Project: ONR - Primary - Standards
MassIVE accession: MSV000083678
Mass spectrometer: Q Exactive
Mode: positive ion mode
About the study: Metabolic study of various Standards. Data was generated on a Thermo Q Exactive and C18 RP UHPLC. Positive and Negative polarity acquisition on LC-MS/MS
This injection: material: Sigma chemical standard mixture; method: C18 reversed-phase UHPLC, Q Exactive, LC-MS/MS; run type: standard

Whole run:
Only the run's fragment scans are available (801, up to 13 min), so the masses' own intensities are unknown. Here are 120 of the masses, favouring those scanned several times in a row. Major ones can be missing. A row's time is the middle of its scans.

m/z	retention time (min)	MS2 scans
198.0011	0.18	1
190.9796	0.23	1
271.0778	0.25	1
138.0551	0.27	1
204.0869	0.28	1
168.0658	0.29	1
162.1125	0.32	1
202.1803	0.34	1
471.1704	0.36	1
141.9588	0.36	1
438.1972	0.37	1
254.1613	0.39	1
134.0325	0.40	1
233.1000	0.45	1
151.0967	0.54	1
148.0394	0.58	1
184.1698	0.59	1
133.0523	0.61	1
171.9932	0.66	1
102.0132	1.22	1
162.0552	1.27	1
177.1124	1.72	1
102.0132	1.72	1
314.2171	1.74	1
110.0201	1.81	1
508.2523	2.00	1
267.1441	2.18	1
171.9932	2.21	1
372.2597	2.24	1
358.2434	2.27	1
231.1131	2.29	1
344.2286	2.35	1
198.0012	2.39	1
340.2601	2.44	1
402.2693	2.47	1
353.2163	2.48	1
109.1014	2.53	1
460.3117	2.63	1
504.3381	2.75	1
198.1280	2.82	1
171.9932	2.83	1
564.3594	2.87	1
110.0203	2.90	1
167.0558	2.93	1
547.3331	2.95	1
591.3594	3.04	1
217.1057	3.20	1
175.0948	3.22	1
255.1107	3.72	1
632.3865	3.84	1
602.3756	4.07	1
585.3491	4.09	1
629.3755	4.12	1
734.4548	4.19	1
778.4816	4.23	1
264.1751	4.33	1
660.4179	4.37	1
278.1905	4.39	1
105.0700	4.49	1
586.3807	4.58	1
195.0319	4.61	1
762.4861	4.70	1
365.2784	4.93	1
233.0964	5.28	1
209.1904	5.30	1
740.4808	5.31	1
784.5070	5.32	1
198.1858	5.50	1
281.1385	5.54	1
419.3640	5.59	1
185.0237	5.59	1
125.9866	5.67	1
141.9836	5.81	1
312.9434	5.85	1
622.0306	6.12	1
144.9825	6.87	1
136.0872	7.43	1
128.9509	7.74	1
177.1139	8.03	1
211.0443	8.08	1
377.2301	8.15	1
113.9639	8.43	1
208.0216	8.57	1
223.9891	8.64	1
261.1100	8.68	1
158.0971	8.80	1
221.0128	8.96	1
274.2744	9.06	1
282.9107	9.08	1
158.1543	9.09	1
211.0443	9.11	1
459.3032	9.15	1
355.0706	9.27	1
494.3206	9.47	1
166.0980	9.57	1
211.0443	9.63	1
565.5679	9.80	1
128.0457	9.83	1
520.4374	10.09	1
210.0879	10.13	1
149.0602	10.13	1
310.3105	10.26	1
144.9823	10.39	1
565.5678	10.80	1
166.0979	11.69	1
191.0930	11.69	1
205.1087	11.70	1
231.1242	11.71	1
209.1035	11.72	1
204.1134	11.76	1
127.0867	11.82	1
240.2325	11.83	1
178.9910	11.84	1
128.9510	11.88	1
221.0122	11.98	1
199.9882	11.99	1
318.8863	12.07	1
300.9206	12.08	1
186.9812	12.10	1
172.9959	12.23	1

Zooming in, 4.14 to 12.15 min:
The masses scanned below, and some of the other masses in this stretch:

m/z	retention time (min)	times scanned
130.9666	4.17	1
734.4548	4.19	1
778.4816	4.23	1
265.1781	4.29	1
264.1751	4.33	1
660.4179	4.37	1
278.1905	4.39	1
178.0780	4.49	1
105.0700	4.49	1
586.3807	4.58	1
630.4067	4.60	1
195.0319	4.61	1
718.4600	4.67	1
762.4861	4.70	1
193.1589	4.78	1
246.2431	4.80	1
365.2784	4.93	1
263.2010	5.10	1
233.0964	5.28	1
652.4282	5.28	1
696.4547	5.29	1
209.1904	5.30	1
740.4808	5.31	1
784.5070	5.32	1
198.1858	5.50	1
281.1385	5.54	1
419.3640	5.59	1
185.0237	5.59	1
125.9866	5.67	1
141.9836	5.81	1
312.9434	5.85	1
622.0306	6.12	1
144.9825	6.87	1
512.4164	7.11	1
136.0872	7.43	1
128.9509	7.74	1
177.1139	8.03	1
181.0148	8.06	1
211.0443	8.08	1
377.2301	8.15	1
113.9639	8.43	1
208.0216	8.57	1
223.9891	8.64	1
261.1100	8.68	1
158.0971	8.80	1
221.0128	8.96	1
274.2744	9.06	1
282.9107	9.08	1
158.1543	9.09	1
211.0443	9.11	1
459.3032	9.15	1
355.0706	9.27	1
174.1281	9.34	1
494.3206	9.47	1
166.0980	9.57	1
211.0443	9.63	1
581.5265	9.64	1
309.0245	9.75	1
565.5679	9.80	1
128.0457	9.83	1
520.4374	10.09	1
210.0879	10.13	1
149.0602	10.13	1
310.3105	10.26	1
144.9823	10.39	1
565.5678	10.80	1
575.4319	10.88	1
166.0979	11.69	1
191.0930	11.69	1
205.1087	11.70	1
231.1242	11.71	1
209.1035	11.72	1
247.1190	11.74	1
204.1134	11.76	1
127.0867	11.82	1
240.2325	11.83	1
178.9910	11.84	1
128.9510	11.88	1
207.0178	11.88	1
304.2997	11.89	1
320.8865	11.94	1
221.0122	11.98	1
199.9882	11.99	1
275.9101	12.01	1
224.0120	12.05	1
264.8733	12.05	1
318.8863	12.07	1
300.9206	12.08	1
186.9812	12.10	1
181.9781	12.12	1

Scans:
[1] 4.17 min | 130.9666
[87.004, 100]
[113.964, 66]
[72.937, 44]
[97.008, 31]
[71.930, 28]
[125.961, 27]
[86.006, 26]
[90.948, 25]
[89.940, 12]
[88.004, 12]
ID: Reads as iron adduct ion (FeC2H5NO2+). Confidence 0.97.

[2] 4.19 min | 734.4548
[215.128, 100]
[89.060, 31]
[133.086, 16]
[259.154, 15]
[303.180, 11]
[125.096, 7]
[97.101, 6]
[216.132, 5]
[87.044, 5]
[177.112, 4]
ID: Ion C33H68NO16+, likely [M+NH4]+ of C33H64O16; structure open. Confidence 0.86.
Peak formulas, by exact mass:
87.044: C4H7O2+
89.060: C4H9O2+
97.101: C7H13+
125.096: C8H13O+
133.086: C6H13O3+
215.128: C11H19O4+
259.154: C13H23O5+
303.180: C15H27O6+

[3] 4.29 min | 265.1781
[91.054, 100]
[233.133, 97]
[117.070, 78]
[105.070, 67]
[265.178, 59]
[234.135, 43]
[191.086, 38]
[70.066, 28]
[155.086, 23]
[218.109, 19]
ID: [M+H]+ of C19H21N; best candidate, uncertain: Nortriptyline, CNCCC=C1c2ccccc2CCc2ccccc21. Confidence 0.67. Likely class: Dibenzocycloheptenes. The selected precursor is its M+1 isotope peak.

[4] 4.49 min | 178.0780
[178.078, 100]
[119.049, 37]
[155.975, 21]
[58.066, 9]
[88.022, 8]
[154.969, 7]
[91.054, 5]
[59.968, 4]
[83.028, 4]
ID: Unknown.

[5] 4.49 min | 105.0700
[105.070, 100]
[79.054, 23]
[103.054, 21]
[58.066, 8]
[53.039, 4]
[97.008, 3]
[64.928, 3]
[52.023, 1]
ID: Ion formula C8H9+; adduct and structure open.

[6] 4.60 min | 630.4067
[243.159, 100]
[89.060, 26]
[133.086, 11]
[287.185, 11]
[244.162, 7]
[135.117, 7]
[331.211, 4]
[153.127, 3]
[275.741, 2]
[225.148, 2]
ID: Ion C29H60NO13+, likely [M+NH4]+ of C29H56O13; structure open. Confidence 0.87.
Structure candidates for C29H56O13 [M+NH4]+, most likely first:
O=C(O)CCCCCCCCCC(=O)OCCOCCOCCOCCOCCOCCOCCOCCOCCO (in silico), p=0.09
O=C(CCCCCCCCCC(=O)OCCOCCOCCOCCOCCO)OCCOCCOCCOCCO (in silico), p=0.03
other, p=0.88
Peak formulas, by exact mass:
89.060: C4H9O2+
133.086: C6H13O3+
135.117: C10H15+
243.159: C13H23O4+
287.185: C15H27O5+

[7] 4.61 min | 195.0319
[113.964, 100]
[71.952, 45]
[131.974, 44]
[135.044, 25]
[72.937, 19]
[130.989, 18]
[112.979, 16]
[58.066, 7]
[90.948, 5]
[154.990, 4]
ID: Likely inorganic or metal-containing ion. Confidence 0.80.

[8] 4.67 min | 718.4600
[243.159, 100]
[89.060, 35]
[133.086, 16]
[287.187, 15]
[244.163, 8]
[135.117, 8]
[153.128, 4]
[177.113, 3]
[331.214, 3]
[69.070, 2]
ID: Ion C33H68NO15+, likely [M+NH4]+ of C33H64O15; structure open. Confidence 0.76.
Peak formulas, by exact mass:
89.060: C4H9O2+
133.086: C6H13O3+
135.117: C10H15+
153.128: C10H17O+
243.159: C13H23O4+
287.187: C15H27O5+

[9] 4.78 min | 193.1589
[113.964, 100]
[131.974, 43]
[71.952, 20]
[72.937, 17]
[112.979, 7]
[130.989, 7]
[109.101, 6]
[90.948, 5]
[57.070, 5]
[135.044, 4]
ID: Ion formula C13H21O+; adduct and structure open. A better scan would help confirm this. Some main peaks are unassigned, so the spectrum may be mixed.

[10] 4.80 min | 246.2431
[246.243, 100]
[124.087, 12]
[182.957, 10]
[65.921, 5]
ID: Best ion formula, uncertain: C14H32NO2+.

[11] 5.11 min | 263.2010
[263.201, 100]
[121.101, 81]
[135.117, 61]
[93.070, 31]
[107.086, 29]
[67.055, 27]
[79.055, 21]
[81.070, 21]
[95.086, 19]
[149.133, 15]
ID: A weak lead: FA 17:3;O, C17H28O3, [M+H-H2O]+. Confidence 0.56.
Peak formulas, by exact mass:
67.055: C5H7+ (C12H20O2 lost)
79.055: C6H7+ (C11H20O2 lost)
81.070: C6H9+ (C11H18O2 lost)
93.070: C7H9+ (C10H18O2 lost)
95.086: C7H11+ (C10H16O2 lost)
107.086: C8H11+ (C9H16O2 lost)
121.101: C9H13+ (C8H14O2 lost)
135.117: C10H15+ (C7H12O2 lost)
149.133: C11H17+ (C6H10O2 lost)
263.201: precursor

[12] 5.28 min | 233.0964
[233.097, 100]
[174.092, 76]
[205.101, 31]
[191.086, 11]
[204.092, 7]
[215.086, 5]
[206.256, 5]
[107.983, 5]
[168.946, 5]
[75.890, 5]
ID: Best ion formula, uncertain: C17H13O+. This spectrum alone may not be enough to confirm it.

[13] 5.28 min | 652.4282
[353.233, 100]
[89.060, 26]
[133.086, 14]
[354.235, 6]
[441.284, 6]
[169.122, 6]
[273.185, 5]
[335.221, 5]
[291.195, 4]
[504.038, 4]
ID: Formula candidates: C32H62NO12+, score 0.71. Top candidate: [M+NH4]+ of C32H58O12. If C32H62NO12+: peaks explained: 353.233 C20H33O5+, 335.221 C20H31O4+, 291.195 C18H27O3+, 273.185 C18H25O2+, 169.122 C10H17O2+, 133.086 C6H13O3+, 89.060 C4H9O2+.

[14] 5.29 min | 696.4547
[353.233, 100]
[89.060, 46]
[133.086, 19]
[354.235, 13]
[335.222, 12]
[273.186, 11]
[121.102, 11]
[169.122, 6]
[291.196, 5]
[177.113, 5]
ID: Fragments with one fitting formula: 133.086 C6H13O3+, 121.102 C9H13+, 89.060 C4H9O2+. Often a marker: 133.086 (polyethylene glycol unit), 89.060 (polyethylene glycol unit); isomers are possible.

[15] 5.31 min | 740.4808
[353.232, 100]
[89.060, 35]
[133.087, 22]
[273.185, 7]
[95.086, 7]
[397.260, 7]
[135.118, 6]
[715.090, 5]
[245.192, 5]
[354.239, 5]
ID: Formula candidates: C36H70NO14+, score 0.61. If C36H70NO14+: fragment formulas: 397.260 C22H37O6+, 353.232 C20H33O5+, 273.185 C18H25O2+, 135.118 C10H15+, 133.087 C6H13O3+, 95.086 C7H11+, 89.060 C4H9O2+.

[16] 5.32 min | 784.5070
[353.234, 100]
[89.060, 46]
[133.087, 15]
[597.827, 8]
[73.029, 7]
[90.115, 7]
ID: Fragments with one fitting formula: 133.087 C6H13O3+, 89.060 C4H9O2+, 73.029 C3H5O2+. Often a marker: 133.087 (polyethylene glycol unit), 89.060 (polyethylene glycol unit); isomers are possible.

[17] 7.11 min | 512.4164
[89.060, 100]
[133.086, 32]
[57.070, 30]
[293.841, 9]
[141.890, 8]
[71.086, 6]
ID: [M+NH4]+ of C26H54O8; probably Dodecylheptaglycol, CCCCCCCCCCCCOCCOCCOCCOCCOCCOCCOCCO or a near isomer. Confidence 0.72. Likely class: Organooxygen compounds.
Peak formulas, by exact mass:
57.070: C4H9+
71.086: C5H11+
89.060: C4H9O2+
133.086: C6H13O3+

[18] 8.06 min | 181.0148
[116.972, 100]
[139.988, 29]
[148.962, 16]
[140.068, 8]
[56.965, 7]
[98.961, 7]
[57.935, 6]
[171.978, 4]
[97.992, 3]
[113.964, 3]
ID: Likely inorganic or metal-containing ion. Confidence 0.80.

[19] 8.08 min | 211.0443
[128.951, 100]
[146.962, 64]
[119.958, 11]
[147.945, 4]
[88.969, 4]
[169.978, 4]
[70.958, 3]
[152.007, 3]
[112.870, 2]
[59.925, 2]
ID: Likely inorganic or metal-containing ion. Confidence 0.80.

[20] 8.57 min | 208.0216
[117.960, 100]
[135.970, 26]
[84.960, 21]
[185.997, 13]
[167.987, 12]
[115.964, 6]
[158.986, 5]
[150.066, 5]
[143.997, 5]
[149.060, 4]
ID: Likely inorganic or metal-containing ion. Confidence 0.80.

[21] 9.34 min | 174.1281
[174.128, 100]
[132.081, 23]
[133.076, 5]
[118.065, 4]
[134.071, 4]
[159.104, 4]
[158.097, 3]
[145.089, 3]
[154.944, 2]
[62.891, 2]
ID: [M+H]+ of C12H15N; best candidate, uncertain: 2,2,4-Trimethyl-1,2-dihydroquinoline, CC1=CC(C)(C)Nc2ccccc21. Confidence 0.58.
Structure candidates for C12H15N [M+H]+, most likely first:
2,2,4-Trimethyl-1,2-dihydroquinoline, CC1=CC(C)(C)Nc2ccccc21, p=0.58
other, p=0.42
Peak formulas, by exact mass:
118.065: C8H8N+ (C4H8 lost)
132.081: C9H10N+ (C3H6 lost)
145.089: C10H11N+•
158.097: C11H12N+ (CH4 lost)
159.104: C11H13N+•
174.128: precursor

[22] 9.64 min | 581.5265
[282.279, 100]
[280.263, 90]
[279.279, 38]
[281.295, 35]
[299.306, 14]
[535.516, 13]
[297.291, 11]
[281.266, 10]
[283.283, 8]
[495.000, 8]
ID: Best ion formula, uncertain: C35H69N2O4+. Confidence 0.72.
Peak formulas, by exact mass:
279.279: C18H35N2+
280.263: C18H34NO+
281.295: C18H37N2+
282.279: C18H36NO+
297.291: C18H37N2O+
299.306: C18H39N2O+

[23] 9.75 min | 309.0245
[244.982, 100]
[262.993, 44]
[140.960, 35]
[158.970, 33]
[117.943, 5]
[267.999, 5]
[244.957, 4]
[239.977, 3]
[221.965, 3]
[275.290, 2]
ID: Likely inorganic or metal-containing ion. Confidence 0.80.

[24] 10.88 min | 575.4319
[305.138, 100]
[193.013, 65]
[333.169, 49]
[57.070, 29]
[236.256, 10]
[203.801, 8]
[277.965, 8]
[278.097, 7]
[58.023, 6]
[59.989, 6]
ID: Ion C35H59O6+, likely [M+H]+ of C35H58O6; structure open. Confidence 0.97. Likely class: Benzene and substituted derivatives.
Structure candidates for C35H58O6 [M+H]+, most likely first:
2-O-decyl 1-O,4-O-dioctyl benzene-1,2,4-tricarboxylate, CCCCCCCCCCOC(=O)c1cc(C(=O)OCCCCCCCC)ccc1C(=O)OCCCCCCCC, p=0.15
4-O-decyl 1-O,2-O-dioctyl benzene-1,2,4-tricarboxylate, CCCCCCCCCCOC(=O)c1ccc(C(=O)OCCCCCCCC)c(C(=O)OCCCCCCCC)c1, p=0.08
CC(C)CCCCCCCOC(=O)c1ccc(C(=O)OCCCCCC(C)C)c(C(=O)OCCCCCC(C)C)c1, p=0.05
1-O-decyl 2-O,4-O-dioctyl benzene-1,2,4-tricarboxylate, CCCCCCCCCCOC(=O)c1ccc(C(=O)OCCCCCCCC)cc1C(=O)OCCCCCCCC, p=0.05
other, p=0.67
Peak formulas, by exact mass:
57.070: C4H9+
193.013: C9H5O5+
305.138: C17H21O5+
333.169: C19H25O5+

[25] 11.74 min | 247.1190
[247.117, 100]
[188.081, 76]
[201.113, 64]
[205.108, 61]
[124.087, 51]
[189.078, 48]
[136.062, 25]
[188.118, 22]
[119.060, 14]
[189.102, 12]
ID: Mass differences fit C2H2O to 205.108, CH2O2 to 201.113. Fragments with one fitting formula: 124.087 C6H10N3+, 119.060 C7H7N2+.

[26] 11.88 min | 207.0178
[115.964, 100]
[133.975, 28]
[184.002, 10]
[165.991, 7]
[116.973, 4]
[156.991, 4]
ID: Likely inorganic or metal-containing ion. A better scan would help confirm this. Confidence 0.78.

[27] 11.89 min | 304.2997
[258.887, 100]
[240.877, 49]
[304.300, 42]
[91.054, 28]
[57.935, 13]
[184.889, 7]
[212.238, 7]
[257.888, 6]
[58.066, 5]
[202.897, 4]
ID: Best ion formula, uncertain: C21H38N+. A better scan would help confirm this. Some main peaks are unassigned, so the spectrum may be mixed.

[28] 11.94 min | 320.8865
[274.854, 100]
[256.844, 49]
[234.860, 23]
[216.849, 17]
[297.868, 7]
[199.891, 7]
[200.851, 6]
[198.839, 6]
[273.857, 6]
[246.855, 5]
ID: Likely inorganic or metal-containing ion. Confidence 0.80.

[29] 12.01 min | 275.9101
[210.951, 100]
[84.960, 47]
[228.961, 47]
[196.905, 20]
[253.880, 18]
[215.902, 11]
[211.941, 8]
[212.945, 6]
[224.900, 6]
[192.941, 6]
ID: Likely inorganic or metal-containing ion. Confidence 0.80.

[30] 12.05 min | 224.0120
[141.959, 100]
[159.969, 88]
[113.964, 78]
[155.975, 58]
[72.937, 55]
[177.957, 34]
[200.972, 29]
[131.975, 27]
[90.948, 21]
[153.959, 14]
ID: Likely inorganic or metal-containing ion. Confidence 0.80.

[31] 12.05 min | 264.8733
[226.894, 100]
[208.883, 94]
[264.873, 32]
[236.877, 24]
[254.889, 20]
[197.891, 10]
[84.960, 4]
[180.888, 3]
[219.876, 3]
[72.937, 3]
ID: Likely inorganic or metal-containing ion. Confidence 0.80.

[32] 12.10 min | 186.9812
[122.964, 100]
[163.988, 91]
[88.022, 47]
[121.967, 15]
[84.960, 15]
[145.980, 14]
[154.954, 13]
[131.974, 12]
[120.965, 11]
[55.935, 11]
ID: Likely inorganic or metal-containing ion. Confidence 0.80.

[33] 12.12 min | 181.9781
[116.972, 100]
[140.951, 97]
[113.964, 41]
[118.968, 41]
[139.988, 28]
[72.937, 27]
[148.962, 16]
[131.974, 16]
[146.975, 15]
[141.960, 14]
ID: Likely inorganic or metal-containing ion. Confidence 0.80.

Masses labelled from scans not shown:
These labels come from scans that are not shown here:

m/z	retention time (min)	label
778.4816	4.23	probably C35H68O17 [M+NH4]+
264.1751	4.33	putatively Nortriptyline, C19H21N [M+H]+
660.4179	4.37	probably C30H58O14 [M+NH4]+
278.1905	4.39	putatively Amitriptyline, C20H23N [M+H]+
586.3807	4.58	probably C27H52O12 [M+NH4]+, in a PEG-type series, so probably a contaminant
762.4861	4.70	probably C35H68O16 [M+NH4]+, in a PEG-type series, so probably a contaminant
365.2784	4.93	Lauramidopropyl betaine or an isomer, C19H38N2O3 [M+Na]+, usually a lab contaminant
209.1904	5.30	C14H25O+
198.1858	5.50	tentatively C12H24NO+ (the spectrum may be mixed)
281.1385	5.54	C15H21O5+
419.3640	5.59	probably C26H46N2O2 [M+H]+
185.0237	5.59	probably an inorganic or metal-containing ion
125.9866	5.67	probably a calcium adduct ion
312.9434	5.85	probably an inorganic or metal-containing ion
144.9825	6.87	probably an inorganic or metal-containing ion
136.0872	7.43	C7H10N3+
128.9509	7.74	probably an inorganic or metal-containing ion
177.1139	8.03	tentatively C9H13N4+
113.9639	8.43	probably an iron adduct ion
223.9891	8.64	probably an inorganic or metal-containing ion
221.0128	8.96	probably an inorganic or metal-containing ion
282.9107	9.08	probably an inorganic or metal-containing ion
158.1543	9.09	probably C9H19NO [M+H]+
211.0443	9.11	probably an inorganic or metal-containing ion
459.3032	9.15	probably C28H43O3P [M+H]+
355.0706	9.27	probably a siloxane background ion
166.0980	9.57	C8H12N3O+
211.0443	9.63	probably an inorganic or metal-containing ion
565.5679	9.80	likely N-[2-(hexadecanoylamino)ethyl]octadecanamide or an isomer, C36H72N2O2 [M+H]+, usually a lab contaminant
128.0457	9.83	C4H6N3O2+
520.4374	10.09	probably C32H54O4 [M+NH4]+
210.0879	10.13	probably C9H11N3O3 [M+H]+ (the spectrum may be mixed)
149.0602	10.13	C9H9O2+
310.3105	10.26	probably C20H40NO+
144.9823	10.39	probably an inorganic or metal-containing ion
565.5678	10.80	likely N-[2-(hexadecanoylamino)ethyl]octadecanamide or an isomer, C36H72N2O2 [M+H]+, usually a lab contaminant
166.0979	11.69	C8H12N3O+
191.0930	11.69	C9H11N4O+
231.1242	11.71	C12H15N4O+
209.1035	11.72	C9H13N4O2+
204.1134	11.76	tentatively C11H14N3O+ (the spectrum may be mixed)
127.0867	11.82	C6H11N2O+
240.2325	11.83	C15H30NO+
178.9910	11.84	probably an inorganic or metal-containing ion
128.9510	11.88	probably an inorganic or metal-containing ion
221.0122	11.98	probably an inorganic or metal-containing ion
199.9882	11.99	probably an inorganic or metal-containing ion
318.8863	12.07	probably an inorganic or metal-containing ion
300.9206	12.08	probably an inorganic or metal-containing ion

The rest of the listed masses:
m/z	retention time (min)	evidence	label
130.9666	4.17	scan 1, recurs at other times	probably an iron adduct ion (perhaps background, or a peak's tail)
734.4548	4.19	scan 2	probably C33H64O16 [M+NH4]+
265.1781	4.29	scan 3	perhaps an isotope peak of C19H22N+
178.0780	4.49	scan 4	unlabelled
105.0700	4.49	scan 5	probably C8H9+
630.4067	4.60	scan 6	probably C29H56O13 [M+NH4]+, in a PEG-type series, so probably a contaminant
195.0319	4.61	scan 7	probably an inorganic or metal-containing ion
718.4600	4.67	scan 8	probably C33H64O15 [M+NH4]+, in a PEG-type series, so probably a contaminant
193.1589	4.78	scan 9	probably C13H21O+ (the spectrum may be mixed)
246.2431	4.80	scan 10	tentatively C14H32NO2+
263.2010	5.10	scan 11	tentatively FA 17:3;O, C17H28O3 [M+H-H2O]+
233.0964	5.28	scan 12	tentatively C17H13O+
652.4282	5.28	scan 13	unlabelled
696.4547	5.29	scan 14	unlabelled
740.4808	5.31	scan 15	unlabelled
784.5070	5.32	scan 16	unlabelled
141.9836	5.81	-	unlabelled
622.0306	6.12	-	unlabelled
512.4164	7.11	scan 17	likely Dodecylheptaglycol or an isomer, C26H54O8 [M+NH4]+, usually a lab contaminant
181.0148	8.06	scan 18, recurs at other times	probably an inorganic or metal-containing ion (perhaps background, or a peak's tail)
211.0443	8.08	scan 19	probably an inorganic or metal-containing ion
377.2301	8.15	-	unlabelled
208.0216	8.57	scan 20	probably an inorganic or metal-containing ion
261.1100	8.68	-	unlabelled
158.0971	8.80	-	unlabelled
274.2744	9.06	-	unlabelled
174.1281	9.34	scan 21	tentatively 2,2,4-Trimethyl-1,2-dihydroquinoline, C12H15N [M+H]+, usually a lab contaminant
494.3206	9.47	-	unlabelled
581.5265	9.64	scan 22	tentatively C35H69N2O4+
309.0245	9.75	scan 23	probably an inorganic or metal-containing ion
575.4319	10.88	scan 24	probably C35H58O6 [M+H]+
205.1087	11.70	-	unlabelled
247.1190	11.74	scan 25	unlabelled
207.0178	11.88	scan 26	probably an inorganic or metal-containing ion
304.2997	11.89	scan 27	tentatively C21H38N+ (the spectrum may be mixed)
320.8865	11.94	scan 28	probably an inorganic or metal-containing ion
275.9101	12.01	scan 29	probably an inorganic or metal-containing ion
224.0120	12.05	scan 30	probably an inorganic or metal-containing ion
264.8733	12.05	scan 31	probably an inorganic or metal-containing ion
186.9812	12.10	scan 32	probably an inorganic or metal-containing ion
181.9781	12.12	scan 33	probably an inorganic or metal-containing ion